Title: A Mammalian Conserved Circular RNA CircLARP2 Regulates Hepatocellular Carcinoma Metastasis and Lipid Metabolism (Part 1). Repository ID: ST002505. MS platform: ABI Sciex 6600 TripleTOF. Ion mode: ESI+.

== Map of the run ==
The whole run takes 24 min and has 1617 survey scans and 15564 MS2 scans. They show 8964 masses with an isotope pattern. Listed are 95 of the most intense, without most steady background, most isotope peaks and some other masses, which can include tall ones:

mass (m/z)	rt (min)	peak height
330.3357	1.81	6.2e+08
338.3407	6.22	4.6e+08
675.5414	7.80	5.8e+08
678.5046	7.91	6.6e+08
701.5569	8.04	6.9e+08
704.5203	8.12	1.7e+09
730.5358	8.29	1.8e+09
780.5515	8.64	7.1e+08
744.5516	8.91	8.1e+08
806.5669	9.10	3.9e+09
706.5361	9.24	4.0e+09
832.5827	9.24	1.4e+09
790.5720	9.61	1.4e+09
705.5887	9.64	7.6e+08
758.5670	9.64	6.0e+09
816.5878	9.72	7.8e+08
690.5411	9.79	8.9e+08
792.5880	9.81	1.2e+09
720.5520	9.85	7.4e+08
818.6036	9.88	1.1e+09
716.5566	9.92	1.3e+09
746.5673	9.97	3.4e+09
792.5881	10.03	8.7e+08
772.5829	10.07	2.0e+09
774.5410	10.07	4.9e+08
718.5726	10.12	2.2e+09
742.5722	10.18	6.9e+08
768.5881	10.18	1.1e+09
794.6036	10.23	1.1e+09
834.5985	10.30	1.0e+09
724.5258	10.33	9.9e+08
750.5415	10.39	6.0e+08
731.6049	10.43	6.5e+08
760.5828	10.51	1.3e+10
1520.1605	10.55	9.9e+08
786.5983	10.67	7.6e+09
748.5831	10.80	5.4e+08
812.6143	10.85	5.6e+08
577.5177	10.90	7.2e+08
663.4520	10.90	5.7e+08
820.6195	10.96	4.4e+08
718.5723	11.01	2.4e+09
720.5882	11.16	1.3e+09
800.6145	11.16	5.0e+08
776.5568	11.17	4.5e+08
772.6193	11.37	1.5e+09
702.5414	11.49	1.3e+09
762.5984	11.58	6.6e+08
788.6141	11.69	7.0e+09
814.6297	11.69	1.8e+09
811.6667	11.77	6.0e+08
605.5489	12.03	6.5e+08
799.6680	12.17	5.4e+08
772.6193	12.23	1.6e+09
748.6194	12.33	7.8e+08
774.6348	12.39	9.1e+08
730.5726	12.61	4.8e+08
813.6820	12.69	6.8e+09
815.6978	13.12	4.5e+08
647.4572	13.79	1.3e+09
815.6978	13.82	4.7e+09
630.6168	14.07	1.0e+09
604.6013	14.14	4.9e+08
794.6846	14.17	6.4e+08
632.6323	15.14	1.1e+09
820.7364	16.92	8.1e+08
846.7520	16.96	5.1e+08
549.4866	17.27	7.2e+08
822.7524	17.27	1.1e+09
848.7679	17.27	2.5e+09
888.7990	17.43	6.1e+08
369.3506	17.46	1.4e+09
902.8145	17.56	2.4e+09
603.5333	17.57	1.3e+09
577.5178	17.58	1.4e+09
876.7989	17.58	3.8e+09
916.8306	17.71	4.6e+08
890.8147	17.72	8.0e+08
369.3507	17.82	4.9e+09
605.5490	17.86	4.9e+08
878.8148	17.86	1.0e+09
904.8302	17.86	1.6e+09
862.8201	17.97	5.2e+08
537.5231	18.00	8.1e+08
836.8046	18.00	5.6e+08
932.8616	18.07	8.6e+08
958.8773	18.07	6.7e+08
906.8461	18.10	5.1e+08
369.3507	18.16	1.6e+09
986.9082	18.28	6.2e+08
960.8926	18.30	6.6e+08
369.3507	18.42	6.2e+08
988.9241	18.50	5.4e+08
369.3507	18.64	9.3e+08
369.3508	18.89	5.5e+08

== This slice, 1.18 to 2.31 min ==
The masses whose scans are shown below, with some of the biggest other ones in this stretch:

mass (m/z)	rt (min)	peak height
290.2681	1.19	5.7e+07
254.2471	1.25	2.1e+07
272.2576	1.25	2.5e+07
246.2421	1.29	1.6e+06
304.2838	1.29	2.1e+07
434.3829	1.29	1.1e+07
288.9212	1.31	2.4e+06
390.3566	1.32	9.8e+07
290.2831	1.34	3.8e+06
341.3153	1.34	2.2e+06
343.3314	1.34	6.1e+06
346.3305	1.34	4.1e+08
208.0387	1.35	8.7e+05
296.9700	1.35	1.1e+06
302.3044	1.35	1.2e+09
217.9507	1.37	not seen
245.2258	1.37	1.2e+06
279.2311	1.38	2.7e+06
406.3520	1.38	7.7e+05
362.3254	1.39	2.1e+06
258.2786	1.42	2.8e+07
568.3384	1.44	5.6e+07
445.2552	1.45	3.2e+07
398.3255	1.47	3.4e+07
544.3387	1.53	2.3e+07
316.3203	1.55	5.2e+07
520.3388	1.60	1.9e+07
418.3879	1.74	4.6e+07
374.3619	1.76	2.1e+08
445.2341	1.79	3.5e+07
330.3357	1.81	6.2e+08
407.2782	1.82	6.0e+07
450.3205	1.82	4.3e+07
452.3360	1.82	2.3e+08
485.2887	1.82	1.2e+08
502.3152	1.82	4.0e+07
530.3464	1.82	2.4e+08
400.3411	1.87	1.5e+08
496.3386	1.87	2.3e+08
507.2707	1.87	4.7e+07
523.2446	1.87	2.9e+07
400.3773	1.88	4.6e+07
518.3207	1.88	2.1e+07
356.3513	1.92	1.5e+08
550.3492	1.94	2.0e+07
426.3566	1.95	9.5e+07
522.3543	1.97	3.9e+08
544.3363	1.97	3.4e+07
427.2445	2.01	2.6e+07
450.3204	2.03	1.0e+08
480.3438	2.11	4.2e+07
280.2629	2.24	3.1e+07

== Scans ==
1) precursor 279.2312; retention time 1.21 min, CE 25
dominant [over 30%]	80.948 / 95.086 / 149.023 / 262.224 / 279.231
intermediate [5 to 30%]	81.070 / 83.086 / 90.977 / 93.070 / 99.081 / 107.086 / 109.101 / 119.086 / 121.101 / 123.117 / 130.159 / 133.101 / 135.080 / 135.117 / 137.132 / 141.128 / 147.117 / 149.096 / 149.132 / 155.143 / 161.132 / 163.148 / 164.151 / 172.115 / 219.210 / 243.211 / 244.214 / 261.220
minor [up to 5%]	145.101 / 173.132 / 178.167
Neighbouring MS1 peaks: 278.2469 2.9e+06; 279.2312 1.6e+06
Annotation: Ion formula C18H31O2+; adduct and structure open.

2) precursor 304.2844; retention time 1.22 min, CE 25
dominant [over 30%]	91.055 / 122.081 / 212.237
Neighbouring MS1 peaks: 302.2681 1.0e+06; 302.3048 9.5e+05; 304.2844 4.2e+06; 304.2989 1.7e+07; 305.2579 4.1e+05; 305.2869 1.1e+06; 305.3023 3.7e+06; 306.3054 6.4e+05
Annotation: Likely formula C17H37NO3 ([M+H]+, ion C17H38NO3+). The spectrum may be mixed.
Structure candidates, most likely first:
  14% CCCCCCCCCCCCCNCC(O)C(O)CO as [M+H]+ (in silico)
  4% 2,3-dihydroxypropoxy-dodecyl-dimethylazanium, CCCCCCCCCCCC[N+](C)(C)OCC(O)CO as [M]+
  82% none of these

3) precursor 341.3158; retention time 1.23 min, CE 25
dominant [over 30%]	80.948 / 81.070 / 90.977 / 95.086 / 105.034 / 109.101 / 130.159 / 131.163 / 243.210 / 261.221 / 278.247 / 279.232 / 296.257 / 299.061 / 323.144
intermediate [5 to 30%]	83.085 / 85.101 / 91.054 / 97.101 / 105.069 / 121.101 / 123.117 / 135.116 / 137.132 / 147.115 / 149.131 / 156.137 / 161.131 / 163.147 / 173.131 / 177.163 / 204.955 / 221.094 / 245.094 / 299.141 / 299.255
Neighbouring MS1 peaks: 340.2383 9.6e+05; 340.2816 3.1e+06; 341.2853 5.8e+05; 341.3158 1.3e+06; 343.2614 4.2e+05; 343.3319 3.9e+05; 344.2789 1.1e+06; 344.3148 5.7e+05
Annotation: Tentative composition C20H41N2O2+. This ion alone may not settle the call.

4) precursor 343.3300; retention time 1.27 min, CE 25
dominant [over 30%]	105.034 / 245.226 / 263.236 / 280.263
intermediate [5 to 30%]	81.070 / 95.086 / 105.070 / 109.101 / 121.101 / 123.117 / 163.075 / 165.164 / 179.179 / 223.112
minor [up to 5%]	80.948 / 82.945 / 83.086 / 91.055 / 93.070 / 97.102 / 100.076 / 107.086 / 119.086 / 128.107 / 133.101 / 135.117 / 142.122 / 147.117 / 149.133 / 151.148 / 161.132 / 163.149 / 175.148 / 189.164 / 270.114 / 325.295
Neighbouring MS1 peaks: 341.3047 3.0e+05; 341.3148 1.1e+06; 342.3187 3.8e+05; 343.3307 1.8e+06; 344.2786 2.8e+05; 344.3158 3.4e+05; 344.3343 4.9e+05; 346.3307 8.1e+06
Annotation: Small ions: 123.117 C9H15+, 109.101 C8H13+, 105.070 C8H9+, 95.086 C7H11+, 81.070 C6H9+.

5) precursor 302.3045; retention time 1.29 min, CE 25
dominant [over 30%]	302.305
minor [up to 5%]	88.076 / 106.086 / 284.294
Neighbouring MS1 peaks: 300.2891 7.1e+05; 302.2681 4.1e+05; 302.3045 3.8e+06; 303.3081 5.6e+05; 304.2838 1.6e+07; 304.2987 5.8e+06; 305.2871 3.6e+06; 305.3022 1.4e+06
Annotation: Ion formula C18H40NO2+; adduct and structure open.

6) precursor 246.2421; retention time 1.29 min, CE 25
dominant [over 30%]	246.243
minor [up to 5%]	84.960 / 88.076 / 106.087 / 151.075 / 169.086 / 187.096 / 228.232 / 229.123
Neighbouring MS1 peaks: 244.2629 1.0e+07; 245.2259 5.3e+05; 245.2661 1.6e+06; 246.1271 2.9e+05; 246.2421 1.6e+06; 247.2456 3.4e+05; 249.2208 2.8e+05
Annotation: Tentative composition C14H32NO2+.

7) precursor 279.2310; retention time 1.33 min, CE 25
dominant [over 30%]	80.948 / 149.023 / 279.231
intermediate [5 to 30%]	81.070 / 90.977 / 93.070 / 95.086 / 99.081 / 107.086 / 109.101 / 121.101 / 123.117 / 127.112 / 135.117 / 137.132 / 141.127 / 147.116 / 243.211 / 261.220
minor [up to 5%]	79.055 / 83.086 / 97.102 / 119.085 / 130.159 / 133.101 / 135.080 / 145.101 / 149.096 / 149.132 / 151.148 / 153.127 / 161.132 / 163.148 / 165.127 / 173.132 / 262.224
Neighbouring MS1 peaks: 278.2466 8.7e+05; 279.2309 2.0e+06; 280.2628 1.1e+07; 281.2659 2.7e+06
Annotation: Ion formula C18H31O2+; adduct and structure open. Class: Fatty Acyls.

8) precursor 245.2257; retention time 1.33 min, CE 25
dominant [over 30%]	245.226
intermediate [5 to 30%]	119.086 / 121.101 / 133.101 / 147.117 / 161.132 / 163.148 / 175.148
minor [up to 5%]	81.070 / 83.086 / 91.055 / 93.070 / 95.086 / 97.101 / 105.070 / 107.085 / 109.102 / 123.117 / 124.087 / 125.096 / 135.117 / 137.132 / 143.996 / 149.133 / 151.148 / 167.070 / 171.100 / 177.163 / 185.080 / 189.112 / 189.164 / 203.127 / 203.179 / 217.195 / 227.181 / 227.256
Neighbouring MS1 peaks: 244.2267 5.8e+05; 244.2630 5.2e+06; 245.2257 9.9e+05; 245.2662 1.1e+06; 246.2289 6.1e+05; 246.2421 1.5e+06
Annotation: Losses from the precursor: C4H8 to 189.164. Small ions: 163.148 C12H19+, 161.132 C12H17+, 147.117 C11H15+, 133.101 C10H13+, 121.101 C9H13+. The spectrum may be mixed.

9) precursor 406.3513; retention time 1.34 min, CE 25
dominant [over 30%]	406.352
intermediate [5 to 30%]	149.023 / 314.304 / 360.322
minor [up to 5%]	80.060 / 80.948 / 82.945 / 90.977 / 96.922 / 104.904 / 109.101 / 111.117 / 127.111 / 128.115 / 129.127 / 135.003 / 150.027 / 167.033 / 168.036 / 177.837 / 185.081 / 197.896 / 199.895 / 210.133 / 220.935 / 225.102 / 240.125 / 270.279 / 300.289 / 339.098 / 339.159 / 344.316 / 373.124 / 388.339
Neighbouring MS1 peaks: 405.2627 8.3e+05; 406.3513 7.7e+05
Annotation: Tentative composition C22H48NO5+.

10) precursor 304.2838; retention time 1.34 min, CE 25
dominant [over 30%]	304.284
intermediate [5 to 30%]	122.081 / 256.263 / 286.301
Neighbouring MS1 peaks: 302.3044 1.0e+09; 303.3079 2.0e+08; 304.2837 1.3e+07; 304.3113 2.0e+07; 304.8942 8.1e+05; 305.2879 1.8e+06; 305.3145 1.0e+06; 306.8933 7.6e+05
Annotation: Tentative composition C17H38NO3+. The spectrum may be mixed.

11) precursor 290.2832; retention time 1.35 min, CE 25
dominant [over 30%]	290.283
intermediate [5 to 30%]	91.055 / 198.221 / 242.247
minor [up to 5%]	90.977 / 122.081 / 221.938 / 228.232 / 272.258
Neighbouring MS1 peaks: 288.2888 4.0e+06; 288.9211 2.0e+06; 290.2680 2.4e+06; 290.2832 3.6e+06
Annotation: Small ions: 91.055 C7H7+.

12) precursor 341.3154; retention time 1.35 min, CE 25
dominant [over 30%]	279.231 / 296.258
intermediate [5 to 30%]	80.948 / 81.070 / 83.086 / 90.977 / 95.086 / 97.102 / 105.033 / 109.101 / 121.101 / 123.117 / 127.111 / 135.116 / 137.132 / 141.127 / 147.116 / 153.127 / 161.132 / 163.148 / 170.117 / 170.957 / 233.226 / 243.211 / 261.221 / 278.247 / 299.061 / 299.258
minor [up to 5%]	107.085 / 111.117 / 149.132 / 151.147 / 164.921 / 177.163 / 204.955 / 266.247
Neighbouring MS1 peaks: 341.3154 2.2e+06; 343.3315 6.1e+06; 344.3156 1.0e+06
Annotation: Tentative composition C20H41N2O2+. This ion alone may not settle the call.

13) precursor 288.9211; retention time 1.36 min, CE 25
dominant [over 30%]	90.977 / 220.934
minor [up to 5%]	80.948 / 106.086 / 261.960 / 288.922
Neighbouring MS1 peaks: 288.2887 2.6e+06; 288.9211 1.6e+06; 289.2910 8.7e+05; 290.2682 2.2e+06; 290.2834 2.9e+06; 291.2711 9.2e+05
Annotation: Likely inorganic or metal-containing ion.

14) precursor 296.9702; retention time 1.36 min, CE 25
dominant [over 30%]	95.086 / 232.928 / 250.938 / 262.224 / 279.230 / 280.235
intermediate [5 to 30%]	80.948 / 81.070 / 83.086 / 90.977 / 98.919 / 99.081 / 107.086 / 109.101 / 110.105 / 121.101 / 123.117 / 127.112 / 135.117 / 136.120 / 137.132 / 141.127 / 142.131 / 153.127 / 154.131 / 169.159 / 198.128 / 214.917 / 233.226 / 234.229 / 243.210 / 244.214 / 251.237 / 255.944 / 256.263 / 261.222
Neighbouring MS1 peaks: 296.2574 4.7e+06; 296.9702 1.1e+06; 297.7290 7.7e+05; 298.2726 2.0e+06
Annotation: Small ions: 95.086 C7H11+, 83.086 C6H11+, 81.070 C6H9+.

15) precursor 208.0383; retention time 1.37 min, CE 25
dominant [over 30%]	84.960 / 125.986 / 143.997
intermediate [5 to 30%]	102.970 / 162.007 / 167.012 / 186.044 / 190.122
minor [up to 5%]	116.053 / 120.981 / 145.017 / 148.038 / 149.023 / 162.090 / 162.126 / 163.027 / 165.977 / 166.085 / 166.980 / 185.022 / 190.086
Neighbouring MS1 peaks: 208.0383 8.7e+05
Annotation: Reads as calcium adduct ion (CaC7H10N3O2+).

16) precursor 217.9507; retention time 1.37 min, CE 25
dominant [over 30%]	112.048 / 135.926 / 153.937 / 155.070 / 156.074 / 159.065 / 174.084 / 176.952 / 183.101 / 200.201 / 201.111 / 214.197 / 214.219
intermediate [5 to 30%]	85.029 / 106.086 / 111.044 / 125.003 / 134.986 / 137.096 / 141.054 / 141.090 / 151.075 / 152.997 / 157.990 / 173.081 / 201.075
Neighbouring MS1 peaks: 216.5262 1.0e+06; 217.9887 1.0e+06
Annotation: No annotation.

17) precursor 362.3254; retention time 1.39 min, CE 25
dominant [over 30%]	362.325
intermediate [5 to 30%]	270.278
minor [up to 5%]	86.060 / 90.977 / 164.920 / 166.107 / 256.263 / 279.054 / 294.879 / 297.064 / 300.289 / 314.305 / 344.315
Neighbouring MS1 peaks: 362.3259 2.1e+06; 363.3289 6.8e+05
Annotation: Tentative composition C20H44NO4+.
Structure candidates, most likely first:
  8% 3-[2,3-dihydroxypropyl(tetradecyl)amino]propane-1,2-diol, CCCCCCCCCCCCCCN(CC(O)CO)CC(O)CO as [M+H]+
  6% CCCCCCCCCCCCCC[N+](CO)(CCO)CC(O)CO as [M]+ (in silico)
  5% CCCCCCCCCCCCCC[N+](CCO)(CCO)CC(O)O as [M]+ (in silico)
  81% none of these

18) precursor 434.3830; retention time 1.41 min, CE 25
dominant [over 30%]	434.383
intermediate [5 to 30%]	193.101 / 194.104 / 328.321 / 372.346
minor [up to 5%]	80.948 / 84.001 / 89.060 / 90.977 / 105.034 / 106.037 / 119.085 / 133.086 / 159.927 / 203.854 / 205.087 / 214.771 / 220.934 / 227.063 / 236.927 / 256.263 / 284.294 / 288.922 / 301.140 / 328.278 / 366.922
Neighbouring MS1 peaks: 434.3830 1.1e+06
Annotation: Ion formula C24H52NO5+; adduct and structure open. This scan alone may not settle the call.

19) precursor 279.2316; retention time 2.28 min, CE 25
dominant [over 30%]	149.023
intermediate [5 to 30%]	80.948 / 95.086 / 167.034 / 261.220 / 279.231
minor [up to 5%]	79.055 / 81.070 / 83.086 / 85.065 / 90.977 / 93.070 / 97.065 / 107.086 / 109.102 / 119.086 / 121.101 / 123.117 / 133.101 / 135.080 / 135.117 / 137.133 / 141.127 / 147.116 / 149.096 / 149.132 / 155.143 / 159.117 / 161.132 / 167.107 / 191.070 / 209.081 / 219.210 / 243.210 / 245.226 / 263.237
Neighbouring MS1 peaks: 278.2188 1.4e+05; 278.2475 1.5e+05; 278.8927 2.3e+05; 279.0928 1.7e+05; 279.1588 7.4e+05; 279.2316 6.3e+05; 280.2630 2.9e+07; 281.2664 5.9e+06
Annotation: Ion formula C18H31O2+; adduct and structure open. Some main peaks are unassigned, so the spectrum may be mixed. The spectrum may be mixed.

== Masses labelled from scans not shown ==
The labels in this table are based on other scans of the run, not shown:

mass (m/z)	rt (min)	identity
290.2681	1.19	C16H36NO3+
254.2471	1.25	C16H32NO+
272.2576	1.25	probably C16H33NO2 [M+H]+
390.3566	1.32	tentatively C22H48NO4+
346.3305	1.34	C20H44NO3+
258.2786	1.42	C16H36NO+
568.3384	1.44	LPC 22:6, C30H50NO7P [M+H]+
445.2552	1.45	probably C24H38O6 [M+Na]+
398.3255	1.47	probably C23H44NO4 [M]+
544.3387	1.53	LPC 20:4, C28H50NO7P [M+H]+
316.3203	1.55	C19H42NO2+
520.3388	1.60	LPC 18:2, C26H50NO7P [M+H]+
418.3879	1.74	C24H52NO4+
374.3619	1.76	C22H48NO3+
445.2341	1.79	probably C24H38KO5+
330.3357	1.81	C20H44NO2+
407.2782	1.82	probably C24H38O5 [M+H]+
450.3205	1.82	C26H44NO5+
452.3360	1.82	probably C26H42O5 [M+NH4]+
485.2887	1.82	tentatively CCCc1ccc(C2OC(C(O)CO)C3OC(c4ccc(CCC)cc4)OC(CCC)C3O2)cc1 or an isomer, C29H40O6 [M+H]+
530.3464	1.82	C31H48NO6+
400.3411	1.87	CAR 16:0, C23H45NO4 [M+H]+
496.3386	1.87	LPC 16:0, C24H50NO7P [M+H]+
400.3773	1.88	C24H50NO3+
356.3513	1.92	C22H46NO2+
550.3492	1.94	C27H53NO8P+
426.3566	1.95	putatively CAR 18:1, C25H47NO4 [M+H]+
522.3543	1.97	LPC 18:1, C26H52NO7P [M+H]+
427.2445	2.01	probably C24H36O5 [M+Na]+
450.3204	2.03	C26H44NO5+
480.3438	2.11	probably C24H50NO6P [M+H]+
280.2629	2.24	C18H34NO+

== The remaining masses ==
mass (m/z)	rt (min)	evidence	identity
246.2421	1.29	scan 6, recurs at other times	tentatively C14H32NO2+ (perhaps background, or a peak's tail)
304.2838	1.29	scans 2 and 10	probably C17H37NO3 [M+H]+ (the spectrum may be mixed)
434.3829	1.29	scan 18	probably C24H52NO5+
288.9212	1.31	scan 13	probably an inorganic or metal-containing ion
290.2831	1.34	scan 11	no label
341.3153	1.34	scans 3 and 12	tentatively C20H41N2O2+
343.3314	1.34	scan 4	no label
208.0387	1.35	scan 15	probably a calcium adduct ion
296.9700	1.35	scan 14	no label
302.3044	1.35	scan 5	C18H40NO2+
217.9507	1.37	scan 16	no label
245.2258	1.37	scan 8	no label
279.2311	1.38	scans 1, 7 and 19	probably C18H31O2+
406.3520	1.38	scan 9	tentatively C22H48NO5+
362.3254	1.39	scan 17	tentatively C20H44NO4+
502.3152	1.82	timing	probably [M+NH4]+ of the molecule that gives 485.2887 (C29H40O6)
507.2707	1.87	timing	probably [M+Na]+ of the molecule that gives 485.2887 (C29H40O6)
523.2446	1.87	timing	probably [M+K]+ of the molecule that gives 485.2887 (C29H40O6)
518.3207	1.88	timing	probably [M+Na]+ of the molecule that gives 496.3386 (LPC 16:0)
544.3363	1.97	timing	probably [M+Na]+ of the molecule that gives 522.3543 (LPC 18:1)

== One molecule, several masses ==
- At 1.82 min, 4 masses probably come from one molecule, tentatively CCCc1ccc(C2OC(C(O)CO)C3OC(c4ccc(CCC)cc4)OC(CCC)C3O2)cc1 or an isomer (C29H40O6): 485.2887 [M+H]+, 507.2707 [M+Na]+, 502.3152 [M+NH4]+ and 523.2446 [M+K]+.
- At 1.87 min, 2 masses probably come from one molecule, LPC 16:0 (C24H50NO7P): 496.3386 [M+H]+ and 518.3207 [M+Na]+.
- At 1.97 min, 2 masses probably come from one molecule, LPC 18:1 (C26H52NO7P): 522.3543 [M+H]+ and 544.3363 [M+Na]+.